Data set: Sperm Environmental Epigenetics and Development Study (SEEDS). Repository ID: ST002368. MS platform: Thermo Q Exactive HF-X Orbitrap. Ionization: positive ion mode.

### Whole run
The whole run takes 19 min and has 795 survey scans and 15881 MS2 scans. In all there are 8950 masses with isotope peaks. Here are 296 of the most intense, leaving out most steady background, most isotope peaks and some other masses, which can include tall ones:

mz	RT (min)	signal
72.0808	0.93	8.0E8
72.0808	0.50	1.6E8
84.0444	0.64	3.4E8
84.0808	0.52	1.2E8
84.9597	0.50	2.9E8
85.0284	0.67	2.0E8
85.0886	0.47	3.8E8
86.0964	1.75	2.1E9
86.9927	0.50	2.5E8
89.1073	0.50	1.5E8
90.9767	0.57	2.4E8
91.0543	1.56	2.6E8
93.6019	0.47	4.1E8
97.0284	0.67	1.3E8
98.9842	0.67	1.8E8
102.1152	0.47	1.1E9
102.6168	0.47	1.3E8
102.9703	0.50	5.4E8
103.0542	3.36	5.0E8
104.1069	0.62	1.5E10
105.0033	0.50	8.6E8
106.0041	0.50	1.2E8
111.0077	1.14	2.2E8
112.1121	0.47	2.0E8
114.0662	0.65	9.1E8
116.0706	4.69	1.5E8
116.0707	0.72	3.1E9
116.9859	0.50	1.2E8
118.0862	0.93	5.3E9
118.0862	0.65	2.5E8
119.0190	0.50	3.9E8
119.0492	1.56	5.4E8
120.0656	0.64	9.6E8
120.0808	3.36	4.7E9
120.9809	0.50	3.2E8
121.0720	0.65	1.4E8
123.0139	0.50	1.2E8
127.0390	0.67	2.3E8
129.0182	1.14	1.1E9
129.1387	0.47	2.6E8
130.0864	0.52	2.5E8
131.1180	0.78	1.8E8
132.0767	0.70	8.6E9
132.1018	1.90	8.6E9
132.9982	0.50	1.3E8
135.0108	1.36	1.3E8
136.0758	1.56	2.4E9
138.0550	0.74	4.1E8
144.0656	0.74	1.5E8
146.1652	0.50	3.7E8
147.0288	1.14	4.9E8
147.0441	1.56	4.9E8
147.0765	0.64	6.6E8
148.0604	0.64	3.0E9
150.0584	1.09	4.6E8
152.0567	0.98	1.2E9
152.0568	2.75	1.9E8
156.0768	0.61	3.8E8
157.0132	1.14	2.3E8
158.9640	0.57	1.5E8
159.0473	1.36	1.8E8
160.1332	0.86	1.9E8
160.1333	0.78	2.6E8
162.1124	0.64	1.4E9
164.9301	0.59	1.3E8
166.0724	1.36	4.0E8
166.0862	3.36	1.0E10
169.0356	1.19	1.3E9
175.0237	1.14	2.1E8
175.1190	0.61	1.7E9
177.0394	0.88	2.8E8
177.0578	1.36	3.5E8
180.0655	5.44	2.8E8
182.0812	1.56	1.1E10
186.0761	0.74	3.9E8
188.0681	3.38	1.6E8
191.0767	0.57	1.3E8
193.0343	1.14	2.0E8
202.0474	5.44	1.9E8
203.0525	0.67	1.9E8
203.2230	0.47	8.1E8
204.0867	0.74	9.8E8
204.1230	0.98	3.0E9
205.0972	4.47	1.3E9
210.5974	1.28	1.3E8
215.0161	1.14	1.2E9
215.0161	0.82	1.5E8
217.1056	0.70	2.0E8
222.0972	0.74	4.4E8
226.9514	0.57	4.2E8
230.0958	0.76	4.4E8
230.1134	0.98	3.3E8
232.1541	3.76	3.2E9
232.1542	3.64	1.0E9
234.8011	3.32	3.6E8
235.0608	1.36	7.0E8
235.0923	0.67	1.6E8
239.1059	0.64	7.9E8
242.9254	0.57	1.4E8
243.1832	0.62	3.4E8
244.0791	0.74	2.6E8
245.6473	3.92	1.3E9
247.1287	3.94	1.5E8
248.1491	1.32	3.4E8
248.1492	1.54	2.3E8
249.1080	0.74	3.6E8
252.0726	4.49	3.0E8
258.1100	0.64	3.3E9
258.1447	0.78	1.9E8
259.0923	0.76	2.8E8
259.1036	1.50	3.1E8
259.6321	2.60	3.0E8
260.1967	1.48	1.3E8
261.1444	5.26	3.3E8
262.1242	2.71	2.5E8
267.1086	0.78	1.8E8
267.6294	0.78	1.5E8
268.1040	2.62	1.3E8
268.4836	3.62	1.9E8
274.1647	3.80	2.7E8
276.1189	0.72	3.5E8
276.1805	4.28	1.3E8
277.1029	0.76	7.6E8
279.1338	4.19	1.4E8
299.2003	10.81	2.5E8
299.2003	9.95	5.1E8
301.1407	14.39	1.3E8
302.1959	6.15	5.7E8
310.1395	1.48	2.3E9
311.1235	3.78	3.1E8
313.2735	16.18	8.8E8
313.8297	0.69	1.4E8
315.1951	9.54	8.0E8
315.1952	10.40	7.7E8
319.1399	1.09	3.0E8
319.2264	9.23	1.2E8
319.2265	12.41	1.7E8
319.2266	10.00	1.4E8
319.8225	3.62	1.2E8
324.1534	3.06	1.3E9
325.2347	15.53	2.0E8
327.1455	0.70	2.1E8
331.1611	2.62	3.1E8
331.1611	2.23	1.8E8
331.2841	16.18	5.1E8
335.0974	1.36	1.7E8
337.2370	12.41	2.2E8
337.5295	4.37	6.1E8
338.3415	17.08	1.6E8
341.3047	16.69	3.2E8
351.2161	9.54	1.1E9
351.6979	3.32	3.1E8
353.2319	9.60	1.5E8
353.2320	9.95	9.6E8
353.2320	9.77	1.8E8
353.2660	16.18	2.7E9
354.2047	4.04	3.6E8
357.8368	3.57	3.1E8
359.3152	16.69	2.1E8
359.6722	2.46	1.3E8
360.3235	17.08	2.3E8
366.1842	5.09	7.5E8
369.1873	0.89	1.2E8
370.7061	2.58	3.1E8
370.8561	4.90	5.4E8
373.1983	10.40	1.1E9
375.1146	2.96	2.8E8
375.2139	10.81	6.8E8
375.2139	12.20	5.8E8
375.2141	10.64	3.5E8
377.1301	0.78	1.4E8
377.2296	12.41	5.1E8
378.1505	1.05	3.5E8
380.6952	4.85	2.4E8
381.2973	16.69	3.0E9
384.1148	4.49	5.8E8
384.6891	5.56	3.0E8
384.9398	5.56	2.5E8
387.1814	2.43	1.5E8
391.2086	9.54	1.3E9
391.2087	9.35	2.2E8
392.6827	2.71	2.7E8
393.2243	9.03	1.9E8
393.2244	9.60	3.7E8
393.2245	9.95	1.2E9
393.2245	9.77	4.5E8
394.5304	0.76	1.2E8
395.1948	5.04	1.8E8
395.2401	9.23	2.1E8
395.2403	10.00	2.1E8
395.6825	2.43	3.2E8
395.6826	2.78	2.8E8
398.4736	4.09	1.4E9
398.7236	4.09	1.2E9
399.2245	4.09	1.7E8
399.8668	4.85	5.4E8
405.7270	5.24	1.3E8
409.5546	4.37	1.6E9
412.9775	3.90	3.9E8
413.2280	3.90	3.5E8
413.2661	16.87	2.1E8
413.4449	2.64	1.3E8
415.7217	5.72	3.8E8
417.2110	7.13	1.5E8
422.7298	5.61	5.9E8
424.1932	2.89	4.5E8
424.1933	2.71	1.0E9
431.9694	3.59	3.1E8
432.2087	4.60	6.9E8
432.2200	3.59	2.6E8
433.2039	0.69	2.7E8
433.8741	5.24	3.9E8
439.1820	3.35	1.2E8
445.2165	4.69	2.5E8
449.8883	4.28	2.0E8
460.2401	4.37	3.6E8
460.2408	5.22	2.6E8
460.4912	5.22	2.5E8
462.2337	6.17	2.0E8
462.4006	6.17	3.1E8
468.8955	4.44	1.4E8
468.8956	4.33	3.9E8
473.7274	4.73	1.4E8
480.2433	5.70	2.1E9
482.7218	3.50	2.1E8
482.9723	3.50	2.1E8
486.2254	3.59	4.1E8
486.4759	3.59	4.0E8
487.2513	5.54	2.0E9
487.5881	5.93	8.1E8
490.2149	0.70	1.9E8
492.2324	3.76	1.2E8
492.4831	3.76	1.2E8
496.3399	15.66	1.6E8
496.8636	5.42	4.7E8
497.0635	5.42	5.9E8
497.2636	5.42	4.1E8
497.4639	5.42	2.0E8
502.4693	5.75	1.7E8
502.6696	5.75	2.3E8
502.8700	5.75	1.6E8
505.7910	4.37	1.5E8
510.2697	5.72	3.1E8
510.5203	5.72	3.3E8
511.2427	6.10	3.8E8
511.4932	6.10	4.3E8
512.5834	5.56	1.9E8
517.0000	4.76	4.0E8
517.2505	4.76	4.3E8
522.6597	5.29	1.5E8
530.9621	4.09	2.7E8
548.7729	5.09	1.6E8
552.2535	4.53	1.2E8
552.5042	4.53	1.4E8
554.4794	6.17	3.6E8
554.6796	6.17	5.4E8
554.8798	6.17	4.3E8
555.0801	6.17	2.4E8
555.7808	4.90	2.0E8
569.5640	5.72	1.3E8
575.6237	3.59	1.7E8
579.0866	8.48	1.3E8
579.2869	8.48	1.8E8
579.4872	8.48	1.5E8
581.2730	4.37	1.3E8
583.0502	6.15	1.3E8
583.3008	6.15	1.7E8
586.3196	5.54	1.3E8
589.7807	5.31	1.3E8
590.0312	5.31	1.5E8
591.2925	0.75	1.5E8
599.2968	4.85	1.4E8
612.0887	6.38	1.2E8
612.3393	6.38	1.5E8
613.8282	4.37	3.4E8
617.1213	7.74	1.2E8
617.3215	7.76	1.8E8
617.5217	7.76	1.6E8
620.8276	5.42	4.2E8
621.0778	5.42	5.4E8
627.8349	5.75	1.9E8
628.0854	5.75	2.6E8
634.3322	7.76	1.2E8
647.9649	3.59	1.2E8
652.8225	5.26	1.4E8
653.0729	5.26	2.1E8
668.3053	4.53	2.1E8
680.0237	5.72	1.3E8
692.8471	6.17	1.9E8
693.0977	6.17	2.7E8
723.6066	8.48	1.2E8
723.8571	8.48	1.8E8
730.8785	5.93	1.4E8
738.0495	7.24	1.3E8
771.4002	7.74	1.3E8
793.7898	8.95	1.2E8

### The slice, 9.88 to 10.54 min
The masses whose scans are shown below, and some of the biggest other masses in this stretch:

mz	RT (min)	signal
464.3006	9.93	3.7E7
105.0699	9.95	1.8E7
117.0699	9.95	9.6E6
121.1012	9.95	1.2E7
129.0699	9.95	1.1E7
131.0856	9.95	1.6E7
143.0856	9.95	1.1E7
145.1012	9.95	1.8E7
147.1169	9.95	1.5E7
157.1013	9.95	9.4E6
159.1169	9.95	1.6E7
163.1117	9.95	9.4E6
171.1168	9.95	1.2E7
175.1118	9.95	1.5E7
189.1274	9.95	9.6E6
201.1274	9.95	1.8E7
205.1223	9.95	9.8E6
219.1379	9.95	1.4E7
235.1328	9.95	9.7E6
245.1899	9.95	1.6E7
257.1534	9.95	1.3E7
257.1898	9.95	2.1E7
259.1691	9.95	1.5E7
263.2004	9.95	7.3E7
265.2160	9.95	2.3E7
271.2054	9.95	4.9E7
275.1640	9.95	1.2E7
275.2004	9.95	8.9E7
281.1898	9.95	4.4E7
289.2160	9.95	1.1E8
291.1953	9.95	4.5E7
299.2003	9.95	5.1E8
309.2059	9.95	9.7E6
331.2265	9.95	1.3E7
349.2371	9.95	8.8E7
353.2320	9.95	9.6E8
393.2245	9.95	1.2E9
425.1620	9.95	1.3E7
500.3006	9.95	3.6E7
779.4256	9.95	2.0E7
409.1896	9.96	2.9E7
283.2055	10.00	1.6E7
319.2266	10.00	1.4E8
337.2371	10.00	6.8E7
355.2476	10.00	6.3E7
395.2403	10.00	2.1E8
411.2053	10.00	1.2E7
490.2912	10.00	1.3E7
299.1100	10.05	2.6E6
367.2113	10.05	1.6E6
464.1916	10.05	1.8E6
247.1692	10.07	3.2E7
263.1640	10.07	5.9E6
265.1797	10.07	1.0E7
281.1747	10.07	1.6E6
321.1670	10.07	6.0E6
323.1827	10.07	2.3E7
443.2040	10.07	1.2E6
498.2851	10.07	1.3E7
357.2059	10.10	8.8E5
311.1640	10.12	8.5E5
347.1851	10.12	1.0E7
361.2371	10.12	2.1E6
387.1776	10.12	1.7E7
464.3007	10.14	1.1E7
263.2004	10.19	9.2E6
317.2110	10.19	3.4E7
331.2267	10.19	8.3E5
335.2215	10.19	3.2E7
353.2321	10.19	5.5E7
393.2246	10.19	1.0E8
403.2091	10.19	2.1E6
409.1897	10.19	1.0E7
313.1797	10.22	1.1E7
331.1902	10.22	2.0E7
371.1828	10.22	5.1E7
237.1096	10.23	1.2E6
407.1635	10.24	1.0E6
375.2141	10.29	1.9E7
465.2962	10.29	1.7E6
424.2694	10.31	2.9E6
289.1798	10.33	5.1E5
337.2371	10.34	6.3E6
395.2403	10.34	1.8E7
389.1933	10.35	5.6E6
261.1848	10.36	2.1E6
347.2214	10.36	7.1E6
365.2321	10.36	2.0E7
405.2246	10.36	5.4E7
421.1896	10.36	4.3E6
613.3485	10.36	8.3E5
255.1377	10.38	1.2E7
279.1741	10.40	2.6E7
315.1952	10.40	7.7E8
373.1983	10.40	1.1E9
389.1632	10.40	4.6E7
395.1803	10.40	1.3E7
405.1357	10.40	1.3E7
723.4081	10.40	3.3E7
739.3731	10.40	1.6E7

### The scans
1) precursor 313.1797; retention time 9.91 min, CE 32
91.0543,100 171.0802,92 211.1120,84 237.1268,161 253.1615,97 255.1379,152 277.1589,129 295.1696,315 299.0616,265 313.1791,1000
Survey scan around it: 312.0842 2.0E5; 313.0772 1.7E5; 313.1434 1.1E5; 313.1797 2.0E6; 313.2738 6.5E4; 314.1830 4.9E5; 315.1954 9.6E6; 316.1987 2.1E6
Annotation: Mass differences fit H2O to 295.1696, 2 H2O to 277.1589. Fragments with one fitting formula: 91.0543 C7H7+. Often a marker: 91.0543 (benzyl or tropylium); isomers are possible.

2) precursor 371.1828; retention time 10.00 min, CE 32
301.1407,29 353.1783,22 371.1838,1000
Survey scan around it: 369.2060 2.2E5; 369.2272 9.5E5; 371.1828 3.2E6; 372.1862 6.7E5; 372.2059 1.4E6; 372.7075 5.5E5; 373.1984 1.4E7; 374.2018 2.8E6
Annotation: Ion formula probably C20H28NaO5+. Estimated probability 0.55.

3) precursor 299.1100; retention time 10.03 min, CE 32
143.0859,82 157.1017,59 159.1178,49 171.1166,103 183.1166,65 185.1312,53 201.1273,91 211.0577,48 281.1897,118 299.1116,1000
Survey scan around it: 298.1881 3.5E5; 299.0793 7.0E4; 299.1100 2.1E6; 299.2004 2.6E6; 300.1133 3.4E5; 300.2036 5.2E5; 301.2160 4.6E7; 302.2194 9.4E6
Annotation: Ion formula probably C12H20NaO7+. The spectrum may be mixed.

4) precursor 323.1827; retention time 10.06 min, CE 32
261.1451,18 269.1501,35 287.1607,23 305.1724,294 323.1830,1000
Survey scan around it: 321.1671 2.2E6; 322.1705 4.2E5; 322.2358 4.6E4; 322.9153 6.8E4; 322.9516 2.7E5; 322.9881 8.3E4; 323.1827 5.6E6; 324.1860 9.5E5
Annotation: Mass differences fit H2O to 305.1724, 3 H2O to 269.1501. Ion formula probably C16H28NaO5+. Estimated probability 0.66.
Ranked candidates for C16H28O5 [M+Na]+:
- Tetranor-PGF1alpha, CCCCCC(O)C=CC1C(O)CC(O)C1CCC(=O)O (0.38)
- none of these (0.62)

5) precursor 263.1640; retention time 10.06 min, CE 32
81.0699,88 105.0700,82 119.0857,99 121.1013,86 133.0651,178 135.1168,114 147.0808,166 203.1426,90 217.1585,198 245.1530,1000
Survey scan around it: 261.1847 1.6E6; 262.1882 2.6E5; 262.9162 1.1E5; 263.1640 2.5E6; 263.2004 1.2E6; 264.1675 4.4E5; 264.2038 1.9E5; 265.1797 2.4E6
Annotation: Mass differences fit H2O to 245.1530, CH2O2 to 217.1585. The ion is C16H23O3+. This scan alone may not settle the call. Estimated probability 0.98.

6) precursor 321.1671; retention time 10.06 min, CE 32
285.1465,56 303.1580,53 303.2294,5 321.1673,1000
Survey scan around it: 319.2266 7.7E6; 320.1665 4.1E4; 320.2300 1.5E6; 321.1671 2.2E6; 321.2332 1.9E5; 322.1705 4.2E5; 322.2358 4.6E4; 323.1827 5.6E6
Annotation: Mass differences fit 2 H2O to 285.1465. Ion formula probably C16H26NaO5+. Estimated probability 0.70.

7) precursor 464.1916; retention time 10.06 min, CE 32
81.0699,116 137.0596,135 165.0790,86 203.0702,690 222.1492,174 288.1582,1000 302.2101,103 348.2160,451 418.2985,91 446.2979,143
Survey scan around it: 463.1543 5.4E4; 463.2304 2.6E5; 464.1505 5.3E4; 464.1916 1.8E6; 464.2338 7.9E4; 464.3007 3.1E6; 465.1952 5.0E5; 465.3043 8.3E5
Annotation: Ion C23H30NO9+, likely [M+H]+ of C23H29NO9; structure open. Estimated probability 0.82. The spectrum may be mixed.
Ranked candidates for C23H29NO9 [M+H]+:
- COc1cc(C=CC=CC(=O)N2CCCCC2)ccc1OC1OC(C(=O)O)C(O)C(O)C1O (in silico) (0.16)
- none of these (0.84)

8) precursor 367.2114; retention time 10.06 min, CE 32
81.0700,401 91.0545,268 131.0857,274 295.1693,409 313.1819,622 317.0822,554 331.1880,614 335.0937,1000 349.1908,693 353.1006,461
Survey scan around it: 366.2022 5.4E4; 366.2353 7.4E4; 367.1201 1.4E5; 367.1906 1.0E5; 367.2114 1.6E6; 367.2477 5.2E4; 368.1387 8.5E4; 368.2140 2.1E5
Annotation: Fragments with one fitting formula: 131.0857 C10H11+, 91.0545 C7H7+, 81.0700 C6H9+. Often a marker: 91.0545 (benzyl or tropylium); isomers are possible.

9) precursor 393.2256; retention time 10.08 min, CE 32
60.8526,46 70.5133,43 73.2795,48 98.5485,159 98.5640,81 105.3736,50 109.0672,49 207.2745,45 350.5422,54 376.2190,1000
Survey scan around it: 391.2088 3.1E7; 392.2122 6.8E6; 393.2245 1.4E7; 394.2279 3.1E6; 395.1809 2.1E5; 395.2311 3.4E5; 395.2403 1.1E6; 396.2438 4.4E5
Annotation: The ion is C20H34NaO6+. This scan alone may not settle the call.

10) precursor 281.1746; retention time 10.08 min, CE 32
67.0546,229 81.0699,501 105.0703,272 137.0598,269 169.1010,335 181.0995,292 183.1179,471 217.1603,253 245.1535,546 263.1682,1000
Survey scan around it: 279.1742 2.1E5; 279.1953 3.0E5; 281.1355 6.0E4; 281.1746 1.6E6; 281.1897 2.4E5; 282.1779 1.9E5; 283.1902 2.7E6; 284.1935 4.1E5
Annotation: Mass differences fit 2 H2O to 245.1535. The ion is C16H25O4+. Estimated probability 0.96.

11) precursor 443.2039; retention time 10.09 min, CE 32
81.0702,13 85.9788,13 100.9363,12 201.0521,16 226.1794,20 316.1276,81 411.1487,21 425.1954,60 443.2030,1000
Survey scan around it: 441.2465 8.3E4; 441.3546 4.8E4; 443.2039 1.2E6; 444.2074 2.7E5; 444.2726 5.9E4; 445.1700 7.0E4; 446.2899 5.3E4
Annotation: Fragment formulas: 201.0521 C10H10NaO3+, 81.0702 C6H9+. Ion formula probably C23H32NaO7+.

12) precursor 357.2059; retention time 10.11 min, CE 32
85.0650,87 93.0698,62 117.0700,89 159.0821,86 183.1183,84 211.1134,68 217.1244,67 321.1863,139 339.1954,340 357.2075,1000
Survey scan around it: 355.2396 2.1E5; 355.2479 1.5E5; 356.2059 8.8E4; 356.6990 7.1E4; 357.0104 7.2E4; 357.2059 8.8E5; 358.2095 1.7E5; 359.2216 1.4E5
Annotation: Mass differences fit H2O to 339.1954. Fragment formulas: 339.1954 C22H27O3+, 117.0700 C9H9+, 85.0650 C5H9O+. Tentatively vamorolone, CC1CC2C3CCC4=CC(=O)C=CC4(C)C3=CCC2(C)C1(O)C(=O)CO (C22H28O4, [M+H]+). Estimated probability 0.58.
Ranked candidates for C22H28O4 [M+H]+:
- vamorolone, CC1CC2C3CCC4=CC(=O)C=CC4(C)C3=CCC2(C)C1(O)C(=O)CO (0.58)
- CC1CC2C3CCC4=CC(=O)C=CC4(C)C34OC4CC2(C)C1C(=O)CO (0.05)
- none of these (0.37)

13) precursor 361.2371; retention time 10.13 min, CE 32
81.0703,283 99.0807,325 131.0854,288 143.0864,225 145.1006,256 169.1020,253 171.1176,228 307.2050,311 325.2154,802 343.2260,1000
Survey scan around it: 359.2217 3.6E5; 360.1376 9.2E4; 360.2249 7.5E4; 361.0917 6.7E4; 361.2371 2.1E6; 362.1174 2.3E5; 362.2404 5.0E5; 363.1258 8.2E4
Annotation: Mass differences fit H2O to 343.2260, 2 H2O to 325.2154, 3 H2O to 307.2050. Fragments with one fitting formula: 131.0854 C10H11+, 99.0807 C6H11O+, 81.0703 C6H9+.

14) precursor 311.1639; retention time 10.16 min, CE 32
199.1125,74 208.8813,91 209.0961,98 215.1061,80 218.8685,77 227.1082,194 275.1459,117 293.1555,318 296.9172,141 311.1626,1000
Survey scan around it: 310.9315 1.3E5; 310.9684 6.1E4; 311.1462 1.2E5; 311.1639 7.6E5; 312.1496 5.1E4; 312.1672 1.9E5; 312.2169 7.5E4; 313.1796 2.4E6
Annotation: The ion is C20H23O3+. May be an in-source fragment.

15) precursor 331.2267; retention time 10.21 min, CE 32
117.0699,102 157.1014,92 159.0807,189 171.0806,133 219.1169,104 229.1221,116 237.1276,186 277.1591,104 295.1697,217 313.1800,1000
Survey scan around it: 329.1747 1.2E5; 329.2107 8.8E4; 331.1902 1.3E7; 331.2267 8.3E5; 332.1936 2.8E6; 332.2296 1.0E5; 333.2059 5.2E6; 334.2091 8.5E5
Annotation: The ion is C21H31O3+. Another ion of the same compound would help confirm this. Some main peaks are unassigned, so the spectrum may be mixed. The spectrum may be mixed.

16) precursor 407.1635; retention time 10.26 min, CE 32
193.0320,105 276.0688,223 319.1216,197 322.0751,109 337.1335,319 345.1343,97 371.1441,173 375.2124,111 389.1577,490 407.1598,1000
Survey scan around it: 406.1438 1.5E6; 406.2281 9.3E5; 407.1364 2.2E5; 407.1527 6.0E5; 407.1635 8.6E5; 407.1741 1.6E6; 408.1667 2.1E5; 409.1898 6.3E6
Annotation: Unknown. The spectrum may be mixed.

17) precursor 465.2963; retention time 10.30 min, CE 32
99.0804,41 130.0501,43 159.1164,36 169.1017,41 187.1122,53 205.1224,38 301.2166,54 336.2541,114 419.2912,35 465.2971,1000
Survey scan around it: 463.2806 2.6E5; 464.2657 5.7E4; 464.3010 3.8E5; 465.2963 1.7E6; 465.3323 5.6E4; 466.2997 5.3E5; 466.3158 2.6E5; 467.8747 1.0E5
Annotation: Mass differences fit CH2O2 to 419.2912, C5H7NO3 to 336.2541. Peaks explained: 336.2541 C20H34NO3+, 301.2166 C20H29O2+. Ion formula probably C25H41N2O6+. Estimated probability 0.81.

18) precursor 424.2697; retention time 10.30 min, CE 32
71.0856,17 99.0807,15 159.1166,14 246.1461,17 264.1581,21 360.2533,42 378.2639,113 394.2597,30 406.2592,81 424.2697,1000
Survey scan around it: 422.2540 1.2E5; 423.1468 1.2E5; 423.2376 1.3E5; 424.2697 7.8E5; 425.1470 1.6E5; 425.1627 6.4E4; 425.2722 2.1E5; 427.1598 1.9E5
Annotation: The ion is C23H38NO6+. Estimated probability 0.99.

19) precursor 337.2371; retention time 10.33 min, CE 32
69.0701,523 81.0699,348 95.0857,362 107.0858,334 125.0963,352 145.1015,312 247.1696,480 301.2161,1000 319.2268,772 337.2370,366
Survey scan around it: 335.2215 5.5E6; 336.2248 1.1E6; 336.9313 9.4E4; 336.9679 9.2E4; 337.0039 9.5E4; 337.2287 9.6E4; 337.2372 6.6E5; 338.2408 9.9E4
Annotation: The ion is C20H33O4+. Estimated probability 1.00.

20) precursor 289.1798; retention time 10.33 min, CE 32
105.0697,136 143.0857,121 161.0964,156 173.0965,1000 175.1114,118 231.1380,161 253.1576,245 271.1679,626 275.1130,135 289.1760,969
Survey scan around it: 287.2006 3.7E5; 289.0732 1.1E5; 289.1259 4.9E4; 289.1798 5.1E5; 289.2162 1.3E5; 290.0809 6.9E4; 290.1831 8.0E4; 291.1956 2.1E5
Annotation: Fragments with one fitting formula: 143.0857 C11H11+, 105.0697 C8H9+.

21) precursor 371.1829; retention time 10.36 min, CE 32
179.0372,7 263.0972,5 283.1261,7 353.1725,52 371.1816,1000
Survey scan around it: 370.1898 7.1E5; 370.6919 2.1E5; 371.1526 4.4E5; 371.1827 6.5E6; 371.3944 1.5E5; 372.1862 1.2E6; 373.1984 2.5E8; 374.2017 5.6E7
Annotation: Mass differences fit H2O to 353.1725. Ion formula probably C20H28NaO5+. Estimated probability 0.89.

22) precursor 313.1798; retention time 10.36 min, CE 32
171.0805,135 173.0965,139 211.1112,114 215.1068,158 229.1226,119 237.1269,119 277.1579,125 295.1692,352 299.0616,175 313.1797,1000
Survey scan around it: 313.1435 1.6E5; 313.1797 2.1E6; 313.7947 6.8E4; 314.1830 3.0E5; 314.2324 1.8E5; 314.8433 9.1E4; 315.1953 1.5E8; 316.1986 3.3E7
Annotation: Mass differences fit H2O to 295.1692, 2 H2O to 277.1579.

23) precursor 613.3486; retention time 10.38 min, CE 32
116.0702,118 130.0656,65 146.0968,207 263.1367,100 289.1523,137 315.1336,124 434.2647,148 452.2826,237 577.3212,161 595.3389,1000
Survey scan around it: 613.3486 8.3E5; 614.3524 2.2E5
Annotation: Mass differences fit H2O to 595.3389. Ion formula probably C34H49N2O8+. Estimated probability 0.51.

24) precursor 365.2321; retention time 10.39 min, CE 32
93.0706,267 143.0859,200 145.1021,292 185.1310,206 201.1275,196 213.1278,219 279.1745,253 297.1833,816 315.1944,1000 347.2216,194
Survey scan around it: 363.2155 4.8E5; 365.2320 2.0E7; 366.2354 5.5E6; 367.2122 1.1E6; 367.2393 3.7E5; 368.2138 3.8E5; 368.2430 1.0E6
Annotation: Mass differences fit H2O to 347.2216. The ion is C21H33O5+. Estimated probability 0.99.

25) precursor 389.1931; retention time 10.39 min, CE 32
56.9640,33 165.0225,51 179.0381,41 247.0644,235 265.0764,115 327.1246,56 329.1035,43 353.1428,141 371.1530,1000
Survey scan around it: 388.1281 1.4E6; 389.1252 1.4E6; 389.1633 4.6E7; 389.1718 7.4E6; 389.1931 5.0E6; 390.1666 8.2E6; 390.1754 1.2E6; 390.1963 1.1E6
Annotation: Ion formula probably C20H30NaO6+. Another ion of the same compound would help confirm this. The spectrum may be mixed.

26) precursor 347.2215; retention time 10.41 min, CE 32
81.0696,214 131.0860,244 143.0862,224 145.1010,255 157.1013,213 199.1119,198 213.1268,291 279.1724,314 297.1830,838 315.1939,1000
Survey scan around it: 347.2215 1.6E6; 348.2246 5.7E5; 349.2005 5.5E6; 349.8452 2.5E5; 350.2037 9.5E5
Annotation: Comes out with scan 24, whose fragments include this mass, so it may be a piece broken off in the ion source. Without that clue: Fragments: 213.1268 C15H17O+, 157.1013 C12H13+, 145.1010 C11H13+, 143.0862 C11H11+, 131.0860 C10H11+, 81.0696 C6H9+. The ion is C21H31O4+. Estimated probability 1.00.

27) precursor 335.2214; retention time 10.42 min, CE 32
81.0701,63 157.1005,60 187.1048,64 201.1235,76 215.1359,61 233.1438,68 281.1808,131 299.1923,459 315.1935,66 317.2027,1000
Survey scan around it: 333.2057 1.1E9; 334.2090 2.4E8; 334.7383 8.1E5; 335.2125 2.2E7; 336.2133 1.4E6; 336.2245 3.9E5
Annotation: The ion is C20H31O4+. Some main peaks are unassigned, so the spectrum may be mixed. The spectrum may be mixed.

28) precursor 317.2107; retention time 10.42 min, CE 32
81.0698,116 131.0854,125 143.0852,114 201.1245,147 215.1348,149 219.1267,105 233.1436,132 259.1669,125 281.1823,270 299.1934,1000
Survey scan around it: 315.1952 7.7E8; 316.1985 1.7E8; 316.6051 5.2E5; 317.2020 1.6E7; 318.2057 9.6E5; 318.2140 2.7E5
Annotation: Fragments with one fitting formula: 143.0852 C11H11+, 131.0854 C10H11+, 81.0698 C6H9+. The spectrum may be mixed.

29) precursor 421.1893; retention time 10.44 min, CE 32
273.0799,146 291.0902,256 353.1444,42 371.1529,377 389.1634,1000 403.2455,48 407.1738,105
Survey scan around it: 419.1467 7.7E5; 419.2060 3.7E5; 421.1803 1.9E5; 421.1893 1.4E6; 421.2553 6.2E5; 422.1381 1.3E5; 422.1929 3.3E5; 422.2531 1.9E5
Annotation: Mass differences fit CH4O to 389.1634. Formula candidates: C21H30N2O5P+, score 0.11.

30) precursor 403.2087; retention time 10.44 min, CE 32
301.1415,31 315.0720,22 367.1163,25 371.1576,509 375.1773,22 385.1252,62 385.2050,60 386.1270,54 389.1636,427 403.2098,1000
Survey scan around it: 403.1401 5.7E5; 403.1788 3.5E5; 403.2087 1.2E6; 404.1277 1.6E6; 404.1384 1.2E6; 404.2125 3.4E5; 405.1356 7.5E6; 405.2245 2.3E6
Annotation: Ion formula probably C21H32NaO6+. Another ion of the same compound would help confirm this.

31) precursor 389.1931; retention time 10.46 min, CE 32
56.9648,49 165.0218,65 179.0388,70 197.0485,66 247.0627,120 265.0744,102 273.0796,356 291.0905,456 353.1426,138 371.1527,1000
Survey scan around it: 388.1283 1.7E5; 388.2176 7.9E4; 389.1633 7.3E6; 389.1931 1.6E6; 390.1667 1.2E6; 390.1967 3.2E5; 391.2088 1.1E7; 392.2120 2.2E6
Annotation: Ion formula probably C20H30NaO6+. Another ion of the same compound would help confirm this. The spectrum may be mixed.

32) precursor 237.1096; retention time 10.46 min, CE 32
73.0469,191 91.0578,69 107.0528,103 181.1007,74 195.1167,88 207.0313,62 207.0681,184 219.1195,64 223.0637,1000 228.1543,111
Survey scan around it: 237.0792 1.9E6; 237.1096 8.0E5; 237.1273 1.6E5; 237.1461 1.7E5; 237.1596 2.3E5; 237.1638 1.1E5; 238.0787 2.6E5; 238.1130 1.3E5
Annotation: Likely siloxane background ion. Estimated probability 0.95. The spectrum may be mixed.

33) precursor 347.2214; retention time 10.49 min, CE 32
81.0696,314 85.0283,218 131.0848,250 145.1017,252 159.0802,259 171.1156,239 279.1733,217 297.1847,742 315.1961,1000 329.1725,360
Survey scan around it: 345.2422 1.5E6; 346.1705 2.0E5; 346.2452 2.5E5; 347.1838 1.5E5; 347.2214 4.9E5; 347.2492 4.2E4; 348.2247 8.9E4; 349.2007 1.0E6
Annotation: Elutes with scan 24, whose fragments include this mass, so it may be a piece broken off in the ion source. Going by this scan only: Peaks explained: 315.1961 C20H27O3+, 297.1847 C20H25O2+, 159.0802 C11H11O+, 81.0696 C6H9+. The ion is C21H31O4+. Estimated probability 1.00.

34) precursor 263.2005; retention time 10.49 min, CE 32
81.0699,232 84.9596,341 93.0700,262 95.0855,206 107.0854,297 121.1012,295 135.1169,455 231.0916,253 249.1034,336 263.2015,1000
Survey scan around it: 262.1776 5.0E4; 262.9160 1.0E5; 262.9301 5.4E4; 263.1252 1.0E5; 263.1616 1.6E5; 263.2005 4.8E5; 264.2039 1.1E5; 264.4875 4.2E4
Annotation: Fragments with one fitting formula: 135.1169 C10H15+, 121.1012 C9H13+, 107.0854 C8H11+, 93.0700 C7H9+, 81.0699 C6H9+.

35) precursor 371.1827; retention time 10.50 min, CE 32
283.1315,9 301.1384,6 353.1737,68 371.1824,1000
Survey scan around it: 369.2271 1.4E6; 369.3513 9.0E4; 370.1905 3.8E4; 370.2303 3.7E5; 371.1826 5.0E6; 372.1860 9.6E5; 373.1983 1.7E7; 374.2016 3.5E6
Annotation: Ion C20H28NaO5+, likely [M+Na]+ of C20H28O5; structure open. Estimated probability 0.78.
Ranked candidates for C20H28O5 [M+Na]+:
- Isocohumulone, CC(C)=CCC(=O)C1(O)C(O)=C(C(=O)C(C)C)C(=O)C1CC=C(C)C (0.25)
- C=C(C)C1CC2(O)C(CC3C(=O)C(C(=O)C(C)C)=C(O)C32O)C1(C)C (0.13)
- none of these (0.62)

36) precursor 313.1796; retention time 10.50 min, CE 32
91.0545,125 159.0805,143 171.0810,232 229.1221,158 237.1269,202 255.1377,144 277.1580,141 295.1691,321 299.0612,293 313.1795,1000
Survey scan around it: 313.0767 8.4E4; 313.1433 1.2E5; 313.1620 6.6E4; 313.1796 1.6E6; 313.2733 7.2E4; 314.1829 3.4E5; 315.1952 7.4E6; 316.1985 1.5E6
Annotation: Mass differences fit H2O to 295.1691, 2 H2O to 277.1580. Fragments with one fitting formula: 91.0545 C7H7+. Often a marker: 91.0545 (benzyl or tropylium); isomers are possible.

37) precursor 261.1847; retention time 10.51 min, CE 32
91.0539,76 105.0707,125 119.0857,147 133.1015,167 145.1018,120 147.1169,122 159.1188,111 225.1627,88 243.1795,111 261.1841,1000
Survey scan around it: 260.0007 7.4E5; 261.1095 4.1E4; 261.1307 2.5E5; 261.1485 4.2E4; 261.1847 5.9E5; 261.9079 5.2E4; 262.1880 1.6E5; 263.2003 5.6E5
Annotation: The ion is C17H25O2+. Estimated probability 0.99.

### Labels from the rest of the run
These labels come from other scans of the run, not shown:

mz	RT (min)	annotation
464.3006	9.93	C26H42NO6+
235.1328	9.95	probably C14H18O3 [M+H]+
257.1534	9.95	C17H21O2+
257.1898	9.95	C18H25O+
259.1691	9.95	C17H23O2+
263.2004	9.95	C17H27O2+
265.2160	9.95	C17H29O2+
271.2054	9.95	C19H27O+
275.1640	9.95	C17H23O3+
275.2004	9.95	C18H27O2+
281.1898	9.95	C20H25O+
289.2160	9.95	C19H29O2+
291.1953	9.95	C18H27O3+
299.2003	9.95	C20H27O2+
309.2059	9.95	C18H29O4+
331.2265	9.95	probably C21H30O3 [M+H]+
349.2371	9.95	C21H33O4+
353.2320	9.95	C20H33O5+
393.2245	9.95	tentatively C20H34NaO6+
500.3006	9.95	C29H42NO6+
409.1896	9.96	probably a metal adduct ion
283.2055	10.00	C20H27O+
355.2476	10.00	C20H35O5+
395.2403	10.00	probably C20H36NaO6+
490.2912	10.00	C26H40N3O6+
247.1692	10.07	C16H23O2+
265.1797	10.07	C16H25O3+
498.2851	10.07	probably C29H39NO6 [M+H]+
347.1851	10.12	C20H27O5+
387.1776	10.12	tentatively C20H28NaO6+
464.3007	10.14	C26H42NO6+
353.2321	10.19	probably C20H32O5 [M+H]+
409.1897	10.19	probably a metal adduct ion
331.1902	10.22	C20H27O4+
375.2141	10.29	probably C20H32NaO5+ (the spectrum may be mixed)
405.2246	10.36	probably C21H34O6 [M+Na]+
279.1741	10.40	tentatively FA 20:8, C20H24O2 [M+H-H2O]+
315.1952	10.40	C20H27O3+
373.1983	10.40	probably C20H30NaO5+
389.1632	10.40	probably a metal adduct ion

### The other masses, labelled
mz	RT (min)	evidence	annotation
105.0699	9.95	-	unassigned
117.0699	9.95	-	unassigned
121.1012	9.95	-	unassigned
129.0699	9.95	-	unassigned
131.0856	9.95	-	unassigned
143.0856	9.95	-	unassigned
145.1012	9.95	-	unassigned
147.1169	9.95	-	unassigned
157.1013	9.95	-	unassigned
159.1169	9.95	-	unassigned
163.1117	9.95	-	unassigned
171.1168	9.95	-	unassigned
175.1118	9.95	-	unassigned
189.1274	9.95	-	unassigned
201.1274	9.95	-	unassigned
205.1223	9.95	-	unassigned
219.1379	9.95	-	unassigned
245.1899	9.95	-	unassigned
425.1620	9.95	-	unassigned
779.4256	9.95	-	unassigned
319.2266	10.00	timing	probably [M+H-2H2O]+ of the molecule that gives 355.2476 (C20H34O5)
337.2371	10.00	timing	probably [M+H-H2O]+ of the molecule that gives 355.2476 (C20H34O5)
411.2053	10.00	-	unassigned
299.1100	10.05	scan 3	tentatively C12H20NaO7+ (the spectrum may be mixed)
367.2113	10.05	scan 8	unassigned
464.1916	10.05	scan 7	probably C23H29NO9 [M+H]+ (the spectrum may be mixed)
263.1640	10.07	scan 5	probably C16H23O3+
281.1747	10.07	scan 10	C16H25O4+
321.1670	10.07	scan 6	tentatively C16H26NaO5+
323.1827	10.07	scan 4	tentatively C16H28NaO5+
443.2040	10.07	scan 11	tentatively C23H32NaO7+
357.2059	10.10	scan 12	tentatively vamorolone, C22H28O4 [M+H]+
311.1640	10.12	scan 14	probably C20H23O3+
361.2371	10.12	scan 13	unassigned
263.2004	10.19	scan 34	unassigned
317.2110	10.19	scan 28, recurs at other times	unassigned (perhaps background, or a peak's tail)
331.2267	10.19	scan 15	probably C21H31O3+ (the spectrum may be mixed)
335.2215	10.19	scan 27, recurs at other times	probably C20H31O4+ (the spectrum may be mixed) (perhaps background, or a peak's tail)
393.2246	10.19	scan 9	probably C20H34NaO6+
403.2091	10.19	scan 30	tentatively C21H32NaO6+
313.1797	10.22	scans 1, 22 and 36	unassigned
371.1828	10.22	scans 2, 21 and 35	probably C20H28O5 [M+Na]+
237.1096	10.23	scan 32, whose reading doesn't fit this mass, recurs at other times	unassigned (perhaps background, or a peak's tail)
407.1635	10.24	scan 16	unassigned
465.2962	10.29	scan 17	tentatively C25H41N2O6+
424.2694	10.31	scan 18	C23H38NO6+
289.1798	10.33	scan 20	unassigned
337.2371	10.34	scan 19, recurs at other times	C20H33O4+ (perhaps background, or a peak's tail)
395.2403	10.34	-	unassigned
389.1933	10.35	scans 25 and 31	tentatively C20H30NaO6+ (the spectrum may be mixed)
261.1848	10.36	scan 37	C17H25O2+
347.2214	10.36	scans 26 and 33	C21H31O4+
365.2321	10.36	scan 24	C21H33O5+
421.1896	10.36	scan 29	unassigned
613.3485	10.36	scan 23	tentatively C34H49N2O8+
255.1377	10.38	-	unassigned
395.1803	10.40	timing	probably [M+2Na-H]+ of the molecule that gives 373.1983 (C20H30O5)
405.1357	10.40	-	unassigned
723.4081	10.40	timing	probably [2M+Na]+ of the molecule that gives 373.1983 (C20H30O5)
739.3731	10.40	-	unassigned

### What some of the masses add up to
- At 10.00 min, 3 masses probably come from one molecule, C20H34O5: 355.2476 [M+H]+, 337.2371 [M+H-H2O]+ and 319.2266 [M+H-2H2O]+.
- At 10.40 min, 3 masses probably come from one molecule, C20H30O5: 373.1983 [M+Na]+, 395.1803 [M+2Na-H]+ and 723.4081 [2M+Na]+.